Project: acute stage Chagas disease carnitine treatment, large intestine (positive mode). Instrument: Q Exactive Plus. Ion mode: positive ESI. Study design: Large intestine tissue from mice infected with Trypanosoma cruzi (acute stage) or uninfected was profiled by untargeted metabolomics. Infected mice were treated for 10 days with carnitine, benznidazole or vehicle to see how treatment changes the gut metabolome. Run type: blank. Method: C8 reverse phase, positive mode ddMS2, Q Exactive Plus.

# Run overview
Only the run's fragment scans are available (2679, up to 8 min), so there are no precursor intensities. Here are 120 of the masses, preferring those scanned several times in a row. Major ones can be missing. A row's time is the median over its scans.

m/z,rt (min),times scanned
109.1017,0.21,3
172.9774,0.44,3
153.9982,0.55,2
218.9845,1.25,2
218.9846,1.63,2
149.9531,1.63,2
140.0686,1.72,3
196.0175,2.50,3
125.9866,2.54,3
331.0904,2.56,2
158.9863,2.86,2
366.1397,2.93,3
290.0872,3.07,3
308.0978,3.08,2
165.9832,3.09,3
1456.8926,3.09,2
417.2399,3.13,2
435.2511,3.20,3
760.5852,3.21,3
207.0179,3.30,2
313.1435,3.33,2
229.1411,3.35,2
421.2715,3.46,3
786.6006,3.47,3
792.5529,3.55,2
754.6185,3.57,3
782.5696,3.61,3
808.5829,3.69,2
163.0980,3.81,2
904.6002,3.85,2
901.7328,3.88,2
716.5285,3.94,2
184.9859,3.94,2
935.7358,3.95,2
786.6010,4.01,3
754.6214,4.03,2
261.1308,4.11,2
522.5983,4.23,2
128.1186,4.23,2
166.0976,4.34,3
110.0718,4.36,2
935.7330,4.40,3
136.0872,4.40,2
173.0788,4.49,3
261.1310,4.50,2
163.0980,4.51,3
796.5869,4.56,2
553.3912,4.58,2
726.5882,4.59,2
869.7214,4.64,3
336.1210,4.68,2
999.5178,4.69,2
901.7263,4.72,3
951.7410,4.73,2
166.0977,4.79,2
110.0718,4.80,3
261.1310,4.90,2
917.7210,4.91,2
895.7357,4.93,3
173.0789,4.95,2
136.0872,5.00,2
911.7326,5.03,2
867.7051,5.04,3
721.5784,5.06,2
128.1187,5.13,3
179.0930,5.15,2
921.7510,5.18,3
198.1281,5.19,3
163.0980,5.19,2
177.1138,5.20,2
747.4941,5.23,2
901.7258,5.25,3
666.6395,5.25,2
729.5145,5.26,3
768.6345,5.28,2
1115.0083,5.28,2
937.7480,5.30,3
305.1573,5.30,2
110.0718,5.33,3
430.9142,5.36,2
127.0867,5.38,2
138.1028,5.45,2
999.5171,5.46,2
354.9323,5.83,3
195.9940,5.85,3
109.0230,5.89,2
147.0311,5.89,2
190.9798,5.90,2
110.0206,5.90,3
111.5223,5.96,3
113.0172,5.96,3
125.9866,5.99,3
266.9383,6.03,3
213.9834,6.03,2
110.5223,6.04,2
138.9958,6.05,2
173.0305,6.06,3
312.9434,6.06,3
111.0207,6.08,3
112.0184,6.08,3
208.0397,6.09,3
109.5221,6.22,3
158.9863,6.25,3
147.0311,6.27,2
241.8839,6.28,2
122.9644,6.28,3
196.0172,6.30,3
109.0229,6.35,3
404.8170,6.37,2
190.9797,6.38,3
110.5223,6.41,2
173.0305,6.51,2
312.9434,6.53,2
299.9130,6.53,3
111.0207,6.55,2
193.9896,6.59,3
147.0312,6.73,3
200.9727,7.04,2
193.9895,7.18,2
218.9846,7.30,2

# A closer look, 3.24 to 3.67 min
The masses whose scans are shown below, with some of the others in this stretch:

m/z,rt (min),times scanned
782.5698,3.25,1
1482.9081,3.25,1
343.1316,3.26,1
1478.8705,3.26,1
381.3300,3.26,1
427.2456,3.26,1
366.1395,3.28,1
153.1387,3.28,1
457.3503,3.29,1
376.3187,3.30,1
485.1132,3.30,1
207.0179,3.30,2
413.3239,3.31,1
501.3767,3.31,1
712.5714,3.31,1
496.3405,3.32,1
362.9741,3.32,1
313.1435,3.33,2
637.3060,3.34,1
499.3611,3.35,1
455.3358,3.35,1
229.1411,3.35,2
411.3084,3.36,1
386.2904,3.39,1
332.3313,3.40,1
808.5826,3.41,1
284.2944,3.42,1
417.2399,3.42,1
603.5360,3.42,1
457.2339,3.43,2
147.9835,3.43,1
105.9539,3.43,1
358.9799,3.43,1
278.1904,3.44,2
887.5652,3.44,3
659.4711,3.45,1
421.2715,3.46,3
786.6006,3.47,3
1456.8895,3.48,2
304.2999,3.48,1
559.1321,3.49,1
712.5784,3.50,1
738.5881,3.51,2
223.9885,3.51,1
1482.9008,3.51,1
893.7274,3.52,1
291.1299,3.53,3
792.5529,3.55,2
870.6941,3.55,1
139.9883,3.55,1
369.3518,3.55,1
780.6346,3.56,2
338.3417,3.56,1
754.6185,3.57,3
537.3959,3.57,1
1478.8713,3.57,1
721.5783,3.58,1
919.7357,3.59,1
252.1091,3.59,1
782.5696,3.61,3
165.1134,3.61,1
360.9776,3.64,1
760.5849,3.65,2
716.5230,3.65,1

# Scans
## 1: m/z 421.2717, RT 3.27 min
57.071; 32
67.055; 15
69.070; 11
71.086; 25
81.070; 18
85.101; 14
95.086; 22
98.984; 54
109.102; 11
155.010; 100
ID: Best ion formula, uncertain: C21H42O6P+. (p = 0.74).
Candidates for C21H41O6P [M+H]+, with the chance of each: CPA(18:0/0:0), CCCCCCCCCCCCCCCCCC(=O)OCC1COP(=O)(O)O1: 0.41; none of these: 0.59
Peak assignments: 155.010: C3H8O5P+; 109.102: C8H13+; 98.984: H4O4P+; 95.086: C7H11+; 85.101: C6H13+; 81.070: C6H9+; 71.086: C5H11+; 69.070: C5H9+; 67.055: C5H7+; 57.071: C4H9+

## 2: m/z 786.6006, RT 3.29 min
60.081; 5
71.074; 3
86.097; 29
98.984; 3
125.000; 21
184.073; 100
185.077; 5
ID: Fragments are those of a phosphatidylcholine. Mass fits PC 36:2, C44H84NO8P, as [M+H]+. Only the total of carbons and double bonds is known.
Peak assignments: 184.073: C5H15NO4P+; 125.000: C2H6O4P+; 86.097: C5H12N+; 60.081: C3H10N+

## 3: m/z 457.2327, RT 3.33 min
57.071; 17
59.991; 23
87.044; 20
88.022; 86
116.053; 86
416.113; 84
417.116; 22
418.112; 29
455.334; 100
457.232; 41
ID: Composition C21H39NaO7P+; not identified further. Another ion of the same compound would help confirm this. Some main peaks are unassigned, so the spectrum may be mixed.

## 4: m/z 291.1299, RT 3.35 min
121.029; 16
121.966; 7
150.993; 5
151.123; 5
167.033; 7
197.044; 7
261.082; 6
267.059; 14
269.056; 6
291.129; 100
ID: Likely calcium adduct ion: CaC10H25N3O2S+. (p = 0.50)

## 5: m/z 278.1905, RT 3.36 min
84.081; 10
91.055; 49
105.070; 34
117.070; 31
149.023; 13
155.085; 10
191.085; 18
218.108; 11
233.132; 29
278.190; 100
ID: Composition C20H24N+; not identified further. (p = 1.00).
Peak assignments: 278.190: C20H24N+ (precursor); 233.132: C18H17+ (C2H7N lost); 191.085: C15H11+ (C5H13N lost); 155.085: C12H11+; 117.070: C9H9+; 105.070: C8H9+; 91.055: C7H7+; 84.081: C5H10N+

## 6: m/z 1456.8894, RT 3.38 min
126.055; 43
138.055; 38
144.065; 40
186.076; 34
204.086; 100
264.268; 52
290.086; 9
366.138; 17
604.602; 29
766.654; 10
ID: [M+H]+ of C71H129N3O27; a weak lead is CCCCCCCCCCCCCC=CC(O)C(COC1OC(CO)C(OC2OC(CO)C(OC3OC(CO)C(O)C(O)C3NC(C)=O)C(OC3(C(=O)O)CC(O)C(NC(=O)CO)C(C(O)C(O)CO)O3)C2O)C(O)C1O)NC(=O)CCCCCCCCCCCCCCCCCCCCC or something close to it. (p = 0.52).
Candidates for C71H129N3O27 [M+H]+, with the chance of each: CCCCCCCCCCCCCC=CC(O)C(COC1OC(CO)C(OC2OC(CO)C(OC3OC(CO)C(O)C(O)C3NC(C)=O)C(OC3(C(=O)O)CC(O)C(NC(=O)CO)C(C(O)C(O)CO)O3)C2O)C(O)C1O)NC(=O)CCCCCCCCCCCCCCCCCCCCC: 0.44; none of these: 0.56
Peak assignments: 366.138: C24H18N2O2+•; 290.086: C11H16NO8+; 204.086: C8H14NO5+; 186.076: C8H12NO4+; 144.065: C6H10NO3+; 138.055: C7H8NO2+; 126.055: C6H8NO2+

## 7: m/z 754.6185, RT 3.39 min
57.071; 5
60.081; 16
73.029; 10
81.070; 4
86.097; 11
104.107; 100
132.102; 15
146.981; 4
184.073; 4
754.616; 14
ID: Best ion formula, uncertain: C44H84NO8+.
Peak assignments: 754.616: C44H84NO8+ (precursor); 132.102: C6H14NO2+; 104.107: C5H14NO+; 86.097: C5H12N+; 73.029: C3H5O2+; 60.081: C3H10N+; 57.071: C4H9+

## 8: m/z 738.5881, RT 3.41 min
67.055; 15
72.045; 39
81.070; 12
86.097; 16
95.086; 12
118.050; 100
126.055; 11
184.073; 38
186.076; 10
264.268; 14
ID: By mass alone: 126.055 C6H8NO2+, 118.050 C4H8NO3+, 95.086 C7H11+, 86.097 C5H12N+, 81.070 C6H9+, 72.045 C3H6NO+, 67.055 C5H7+.

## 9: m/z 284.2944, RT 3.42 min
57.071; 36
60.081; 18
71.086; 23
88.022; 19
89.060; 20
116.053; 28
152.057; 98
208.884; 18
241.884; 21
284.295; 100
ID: Best ion formula, uncertain: C18H38NO+.

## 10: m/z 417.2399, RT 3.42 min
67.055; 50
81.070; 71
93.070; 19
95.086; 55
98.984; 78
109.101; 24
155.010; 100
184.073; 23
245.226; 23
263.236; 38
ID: Best ion formula, uncertain: C21H38O6P+. (p = 0.64).
Candidates for C21H37O6P [M+H]+, with the chance of each: CPA(18:2(9Z,12Z)/0:0), CCCCCC=CCC=CCCCCCCCC(=O)OCC1COP(=O)(O)O1: 0.43; none of these: 0.57
Peak assignments: 155.010: C3H8O5P+; 109.101: C8H13+; 98.984: H4O4P+; 95.086: C7H11+; 93.070: C7H9+; 81.070: C6H9+; 67.055: C5H7+

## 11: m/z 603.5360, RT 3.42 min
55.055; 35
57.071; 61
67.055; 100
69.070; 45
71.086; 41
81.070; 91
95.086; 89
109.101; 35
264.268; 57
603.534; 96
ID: C39H71O4+; most likely C39H72O5 as [M+H-H2O]+. No structure assigned. (p = 0.91). Class: Glycerolipids.
Peak assignments: 603.534: C39H71O4+ (precursor); 109.101: C8H13+; 95.086: C7H11+; 81.070: C6H9+; 71.086: C5H11+; 69.070: C5H9+; 67.055: C5H7+; 57.071: C4H9+; 55.055: C4H7+

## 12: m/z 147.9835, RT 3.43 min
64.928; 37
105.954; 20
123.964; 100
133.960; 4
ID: Reads as inorganic or metal-containing ion. (p = 0.80)

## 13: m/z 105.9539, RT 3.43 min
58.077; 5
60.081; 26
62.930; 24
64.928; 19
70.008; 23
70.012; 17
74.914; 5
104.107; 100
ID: No confident match or formula.

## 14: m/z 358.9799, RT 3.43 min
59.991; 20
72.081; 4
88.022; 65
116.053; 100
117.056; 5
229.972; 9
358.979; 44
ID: Likely aluminium adduct ion: AlC15H8O7S+. (p = 0.62)

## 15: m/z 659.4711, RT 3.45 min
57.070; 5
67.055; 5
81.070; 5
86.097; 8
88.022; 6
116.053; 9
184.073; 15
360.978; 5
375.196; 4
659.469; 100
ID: By mass alone: 86.097 C5H12N+, 81.070 C6H9+, 67.055 C5H7+, 57.070 C4H9+.

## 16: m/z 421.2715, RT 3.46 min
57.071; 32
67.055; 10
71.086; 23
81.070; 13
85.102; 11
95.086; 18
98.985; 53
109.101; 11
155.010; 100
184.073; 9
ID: Best ion formula, uncertain: C21H42O6P+. (p = 0.74).
Candidates for C21H41O6P [M+H]+, with the chance of each: CPA(18:0/0:0), CCCCCCCCCCCCCCCCCC(=O)OCC1COP(=O)(O)O1: 0.41; none of these: 0.59
Peak assignments: 155.010: C3H8O5P+; 109.101: C8H13+; 98.985: H4O4P+; 95.086: C7H11+; 85.102: C6H13+; 81.070: C6H9+; 71.086: C5H11+; 67.055: C5H7+; 57.071: C4H9+

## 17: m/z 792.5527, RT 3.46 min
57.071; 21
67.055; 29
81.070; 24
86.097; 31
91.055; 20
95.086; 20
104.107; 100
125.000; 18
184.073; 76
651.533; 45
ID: Best ion formula, uncertain: C45H79NO8P+. (p = 0.85). Class: Glycerophospholipids.
Peak assignments: 184.073: C5H15NO4P+; 125.000: C2H6O4P+; 104.107: C5H14NO+; 95.086: C7H11+; 91.055: C7H7+; 86.097: C5H12N+; 81.070: C6H9+; 67.055: C5H7+; 57.071: C4H9+

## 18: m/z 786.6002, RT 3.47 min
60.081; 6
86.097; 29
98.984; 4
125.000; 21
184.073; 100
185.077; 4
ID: Level 3: PC 36:2 | C44H84NO8P | [M+H]+.
Peak assignments: 184.073: C5H15NO4P+; 125.000: C2H6O4P+; 86.097: C5H12N+; 60.081: C3H10N+

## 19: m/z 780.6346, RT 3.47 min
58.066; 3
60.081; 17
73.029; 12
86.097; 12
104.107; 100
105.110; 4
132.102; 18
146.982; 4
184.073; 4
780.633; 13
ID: C46H86NO8+; most likely C46H86NO8 as [M]+. No structure assigned. (p = 0.89). Class: Glycerolipids.
Peak assignments: 780.633: C46H86NO8+ (precursor); 132.102: C6H14NO2+; 104.107: C5H14NO+; 86.097: C5H12N+; 73.029: C3H5O2+; 60.081: C3H10N+

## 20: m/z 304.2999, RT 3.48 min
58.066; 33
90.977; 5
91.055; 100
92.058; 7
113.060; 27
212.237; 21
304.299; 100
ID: Benzododecinium, CCCCCCCCCCCC[N+](C)(C)Cc1ccccc1 or a close isomer (C21H38N, [M]+). (p = 0.97).
Peak assignments: 304.299: C21H38N+ (precursor); 212.237: C14H30N+ (C7H8 lost); 91.055: C7H7+; 58.066: C3H8N+

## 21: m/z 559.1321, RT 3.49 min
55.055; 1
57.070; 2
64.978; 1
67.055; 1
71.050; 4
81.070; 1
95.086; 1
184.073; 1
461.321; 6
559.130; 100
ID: By mass alone: 95.086 C7H11+, 81.070 C6H9+, 71.050 C4H7O+, 67.055 C5H7+, 57.070 C4H9+, 55.055 C4H7+.

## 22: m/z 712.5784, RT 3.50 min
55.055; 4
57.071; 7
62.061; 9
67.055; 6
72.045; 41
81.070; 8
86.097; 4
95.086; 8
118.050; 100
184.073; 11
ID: By mass alone: 118.050 C4H8NO3+, 95.086 C7H11+, 81.070 C6H9+, 72.045 C3H6NO+, 67.055 C5H7+, 62.061 C2H8NO+, 57.071 C4H9+.

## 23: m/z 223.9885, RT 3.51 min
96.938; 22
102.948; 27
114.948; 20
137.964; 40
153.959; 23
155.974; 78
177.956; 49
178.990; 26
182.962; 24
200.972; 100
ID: Reads as inorganic or metal-containing ion. (p = 0.80)

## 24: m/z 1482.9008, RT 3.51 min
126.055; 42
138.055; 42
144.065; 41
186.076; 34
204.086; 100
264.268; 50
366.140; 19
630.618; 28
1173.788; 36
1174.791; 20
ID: C73H132N3O27+; most likely C73H131N3O27 as [M+H]+. No structure assigned. (p = 0.72).
Peak assignments: 366.140: C14H24NO10+; 204.086: C8H14NO5+; 186.076: C8H12NO4+; 144.065: C6H10NO3+; 138.055: C7H8NO2+; 126.055: C6H8NO2+

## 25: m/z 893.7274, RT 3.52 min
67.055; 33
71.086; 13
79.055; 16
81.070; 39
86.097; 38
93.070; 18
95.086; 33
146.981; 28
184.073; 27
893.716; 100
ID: By mass alone: 95.086 C7H11+, 93.070 C7H9+, 86.097 C5H12N+, 81.070 C6H9+, 79.055 C6H7+, 71.086 C5H11+, 67.055 C5H7+.

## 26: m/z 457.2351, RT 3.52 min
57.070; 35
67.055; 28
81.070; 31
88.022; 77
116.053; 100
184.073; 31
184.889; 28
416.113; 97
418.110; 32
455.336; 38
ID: By mass alone: 81.070 C6H9+, 67.055 C5H7+, 57.070 C4H9+.

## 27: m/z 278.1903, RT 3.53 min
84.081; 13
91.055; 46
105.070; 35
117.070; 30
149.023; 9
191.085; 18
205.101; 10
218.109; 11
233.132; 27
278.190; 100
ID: Composition C20H24N+; not identified further. (p = 1.00). Class: Dibenzocycloheptenes.
Peak assignments: 278.190: C20H24N+ (precursor); 218.109: C17H14+•; 205.101: C16H13+ (C4H11N lost); 191.085: C15H11+ (C5H13N lost); 117.070: C9H9+; 105.070: C8H9+; 91.055: C7H7+; 84.081: C5H10N+

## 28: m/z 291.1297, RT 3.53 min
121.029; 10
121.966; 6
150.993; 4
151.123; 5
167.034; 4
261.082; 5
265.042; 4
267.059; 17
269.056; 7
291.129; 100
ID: Likely calcium adduct ion: CaC10H25N3O2S+. (p = 0.50)

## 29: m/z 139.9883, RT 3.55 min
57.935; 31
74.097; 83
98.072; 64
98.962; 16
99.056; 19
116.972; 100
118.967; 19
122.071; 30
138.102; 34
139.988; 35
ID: Reads as inorganic or metal-containing ion. A better scan would help confirm this. (p = 0.78)

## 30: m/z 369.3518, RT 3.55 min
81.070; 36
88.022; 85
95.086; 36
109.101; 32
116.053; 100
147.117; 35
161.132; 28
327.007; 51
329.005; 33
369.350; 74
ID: By mass alone: 161.132 C12H17+, 147.117 C11H15+, 109.101 C8H13+, 95.086 C7H11+, 81.070 C6H9+.

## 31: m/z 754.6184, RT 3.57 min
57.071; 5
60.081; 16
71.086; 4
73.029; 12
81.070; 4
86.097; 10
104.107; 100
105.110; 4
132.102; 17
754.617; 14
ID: Best ion formula, uncertain: C44H84NO8+.
Peak assignments: 754.617: C44H84NO8+ (precursor); 132.102: C6H14NO2+; 104.107: C5H14NO+; 86.097: C5H12N+; 73.029: C3H5O2+; 60.081: C3H10N+; 57.071: C4H9+

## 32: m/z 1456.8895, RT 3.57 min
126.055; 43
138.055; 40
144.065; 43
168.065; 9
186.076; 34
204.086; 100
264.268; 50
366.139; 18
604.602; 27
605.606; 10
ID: [M+H]+ of C71H129N3O27; a weak lead is CCCCCCCCCCCCCC=CC(O)C(COC1OC(CO)C(OC2OC(CO)C(OC3OC(CO)C(O)C(O)C3NC(C)=O)C(OC3(C(=O)O)CC(O)C(NC(=O)CO)C(C(O)C(O)CO)O3)C2O)C(O)C1O)NC(=O)CCCCCCCCCCCCCCCCCCCCC or something close to it. (p = 0.52).
Candidates for C71H129N3O27 [M+H]+, with the chance of each: CCCCCCCCCCCCCC=CC(O)C(COC1OC(CO)C(OC2OC(CO)C(OC3OC(CO)C(O)C(O)C3NC(C)=O)C(OC3(C(=O)O)CC(O)C(NC(=O)CO)C(C(O)C(O)CO)O3)C2O)C(O)C1O)NC(=O)CCCCCCCCCCCCCCCCCCCCC: 0.44; none of these: 0.56
Peak assignments: 204.086: C8H14NO5+; 186.076: C8H12NO4+; 168.065: C8H10NO3+; 144.065: C6H10NO3+; 138.055: C7H8NO2+; 126.055: C6H8NO2+

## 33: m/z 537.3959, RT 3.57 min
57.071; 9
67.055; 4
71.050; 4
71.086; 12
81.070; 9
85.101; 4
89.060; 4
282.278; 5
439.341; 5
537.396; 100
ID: By mass alone: 89.060 C4H9O2+, 85.101 C6H13+, 81.070 C6H9+, 71.086 C5H11+, 71.050 C4H7O+, 67.055 C5H7+.

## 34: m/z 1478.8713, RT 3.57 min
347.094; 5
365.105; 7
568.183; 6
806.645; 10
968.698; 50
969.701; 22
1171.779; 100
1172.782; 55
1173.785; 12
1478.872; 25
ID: C71H129N3NaO27+; most likely C71H129N3O27 as [M+Na]+. No structure assigned. Another ion of the same compound would help confirm this. (p = 0.82).
Peak assignments: 1478.872: C71H129N3NaO27+ (precursor); 347.094: C9H19N2O12+

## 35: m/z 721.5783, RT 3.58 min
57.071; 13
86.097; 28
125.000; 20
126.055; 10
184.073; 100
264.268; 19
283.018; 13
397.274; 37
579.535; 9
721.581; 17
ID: By mass alone: 126.055 C6H8NO2+, 86.097 C5H12N+, 57.071 C4H9+.

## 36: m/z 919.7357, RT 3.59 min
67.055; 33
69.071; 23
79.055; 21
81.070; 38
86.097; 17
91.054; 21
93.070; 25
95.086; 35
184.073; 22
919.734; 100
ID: By mass alone: 95.086 C7H11+, 93.070 C7H9+, 91.054 C7H7+, 86.097 C5H12N+, 81.070 C6H9+, 79.055 C6H7+, 69.071 C5H9+, 67.055 C5H7+.

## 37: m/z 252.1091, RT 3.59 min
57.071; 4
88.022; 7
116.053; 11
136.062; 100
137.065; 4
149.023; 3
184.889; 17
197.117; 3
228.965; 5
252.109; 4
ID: [M+H]+ of C10H13N5O3; a weak lead is Deoxyadenosine, Nc1ncnc2c1ncn2C1CC(O)C(CO)O1 or something close to it. (p = 0.59).
Candidates for C10H13N5O3 [M+H]+, with the chance of each: Deoxyadenosine, Nc1ncnc2c1ncn2C1CC(O)C(CO)O1: 0.26; 5'-deoxyadenosine, CC1OC(n2cnc3c(N)ncnc32)C(O)C1O: 0.05; none of these: 0.69
Peak assignments: 252.109: C10H14N5O3+ (precursor); 136.062: C5H6N5+; 57.071: C4H9+

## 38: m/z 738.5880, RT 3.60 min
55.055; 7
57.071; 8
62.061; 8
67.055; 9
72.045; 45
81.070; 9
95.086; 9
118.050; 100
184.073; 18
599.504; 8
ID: By mass alone: 118.050 C4H8NO3+, 95.086 C7H11+, 81.070 C6H9+, 72.045 C3H6NO+, 67.055 C5H7+, 62.061 C2H8NO+, 57.071 C4H9+, 55.055 C4H7+.

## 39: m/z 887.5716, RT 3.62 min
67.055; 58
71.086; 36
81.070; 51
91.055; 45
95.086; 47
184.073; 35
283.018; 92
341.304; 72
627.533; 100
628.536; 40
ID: By mass alone: 95.086 C7H11+, 91.055 C7H7+, 81.070 C6H9+, 71.086 C5H11+, 67.055 C5H7+.

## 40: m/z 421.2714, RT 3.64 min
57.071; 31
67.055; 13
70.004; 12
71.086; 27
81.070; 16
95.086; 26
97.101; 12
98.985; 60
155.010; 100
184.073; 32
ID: By mass alone: 97.101 C7H13+, 95.086 C7H11+, 81.070 C6H9+, 71.086 C5H11+, 67.055 C5H7+, 57.071 C4H9+.

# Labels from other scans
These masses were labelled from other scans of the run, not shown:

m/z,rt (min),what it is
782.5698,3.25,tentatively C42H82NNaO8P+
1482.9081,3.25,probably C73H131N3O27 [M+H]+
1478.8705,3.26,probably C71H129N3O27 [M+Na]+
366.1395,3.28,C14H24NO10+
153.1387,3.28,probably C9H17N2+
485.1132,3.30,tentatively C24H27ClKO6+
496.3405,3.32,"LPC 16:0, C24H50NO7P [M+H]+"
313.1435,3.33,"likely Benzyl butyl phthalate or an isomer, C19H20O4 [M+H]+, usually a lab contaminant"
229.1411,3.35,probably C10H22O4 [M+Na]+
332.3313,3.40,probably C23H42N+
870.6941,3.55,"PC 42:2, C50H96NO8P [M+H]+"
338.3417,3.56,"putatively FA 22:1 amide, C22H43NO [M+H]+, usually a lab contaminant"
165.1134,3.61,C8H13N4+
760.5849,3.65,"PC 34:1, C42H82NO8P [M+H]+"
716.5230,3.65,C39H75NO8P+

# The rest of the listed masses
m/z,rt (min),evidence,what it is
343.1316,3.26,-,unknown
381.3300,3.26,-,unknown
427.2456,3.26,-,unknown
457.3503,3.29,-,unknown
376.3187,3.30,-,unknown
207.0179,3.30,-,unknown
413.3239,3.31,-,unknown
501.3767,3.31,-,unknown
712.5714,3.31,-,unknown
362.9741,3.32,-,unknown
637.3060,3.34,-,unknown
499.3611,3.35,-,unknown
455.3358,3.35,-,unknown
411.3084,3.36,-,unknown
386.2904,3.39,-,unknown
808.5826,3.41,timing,probably [M+Na]+ of the molecule that gives 786.6006 (PC 36:2)
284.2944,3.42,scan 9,tentatively C18H38NO+
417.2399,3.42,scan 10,tentatively C21H38O6P+
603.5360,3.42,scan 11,probably C39H72O5 [M+H-H2O]+
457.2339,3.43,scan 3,probably C21H39NaO7P+ (the spectrum may be mixed)
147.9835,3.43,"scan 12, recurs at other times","probably an inorganic or metal-containing ion (perhaps background, or a peak's tail)"
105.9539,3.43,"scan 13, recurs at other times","unknown (perhaps background, or a peak's tail)"
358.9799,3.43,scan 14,probably an aluminium adduct ion
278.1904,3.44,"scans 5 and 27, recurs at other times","C20H24N+ (perhaps background, or a peak's tail)"
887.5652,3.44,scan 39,unknown
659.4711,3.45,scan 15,unknown
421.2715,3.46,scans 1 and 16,tentatively C21H42O6P+
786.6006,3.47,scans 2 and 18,"PC 36:2, C44H84NO8P [M+H]+"
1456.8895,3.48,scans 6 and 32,"tentatively CCCCCCCCCCCCCC=CC(O)C(COC1OC(CO)C(OC2OC(CO)C(OC3OC(CO)C(O)C(O)C3NC(C)=O)C(OC3(C(=O)O)CC(O)C(NC(=O)CO)C(C(O)C(O)CO)O3)C2O)C(O)C1O)NC(=O)CCCCCCCCCCCCCCCCCCCCC or an isomer, C71H129N3O27 [M+H]+"
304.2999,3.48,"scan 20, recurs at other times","Benzododecinium or an isomer, C21H38N [M]+, usually a lab contaminant (perhaps background, or a peak's tail)"
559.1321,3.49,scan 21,unknown
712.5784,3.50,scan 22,unknown
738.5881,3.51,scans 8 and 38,unknown
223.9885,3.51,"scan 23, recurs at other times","probably an inorganic or metal-containing ion (perhaps background, or a peak's tail)"
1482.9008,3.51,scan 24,probably C73H131N3O27 [M+H]+
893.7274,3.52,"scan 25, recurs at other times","unknown (perhaps background, or a peak's tail)"
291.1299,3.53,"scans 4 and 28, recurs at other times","probably a calcium adduct ion (perhaps background, or a peak's tail)"
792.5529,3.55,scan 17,tentatively C45H79NO8P+
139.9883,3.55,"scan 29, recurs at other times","probably an inorganic or metal-containing ion (perhaps background, or a peak's tail)"
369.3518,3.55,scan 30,unknown
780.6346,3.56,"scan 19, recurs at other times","probably C46H86NO8 [M]+ (perhaps background, or a peak's tail)"
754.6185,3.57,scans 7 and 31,tentatively C44H84NO8+
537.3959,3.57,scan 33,unknown
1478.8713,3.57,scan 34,probably C71H129N3O27 [M+Na]+
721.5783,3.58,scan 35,unknown
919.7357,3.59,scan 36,unknown
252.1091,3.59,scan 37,"tentatively Deoxyadenosine or an isomer, C10H13N5O3 [M+H]+"
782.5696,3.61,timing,probably [M+Na]+ of the molecule that gives 760.5849 (PC 34:1)
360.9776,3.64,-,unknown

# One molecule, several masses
- At 3.47 min, 2 masses probably come from one molecule, PC 36:2 (C44H84NO8P): 786.6006 [M+H]+ and 808.5826 [M+Na]+.
- At 3.65 min, 2 masses probably come from one molecule, PC 34:1 (C42H82NO8P): 760.5849 [M+H]+ and 782.5696 [M+Na]+.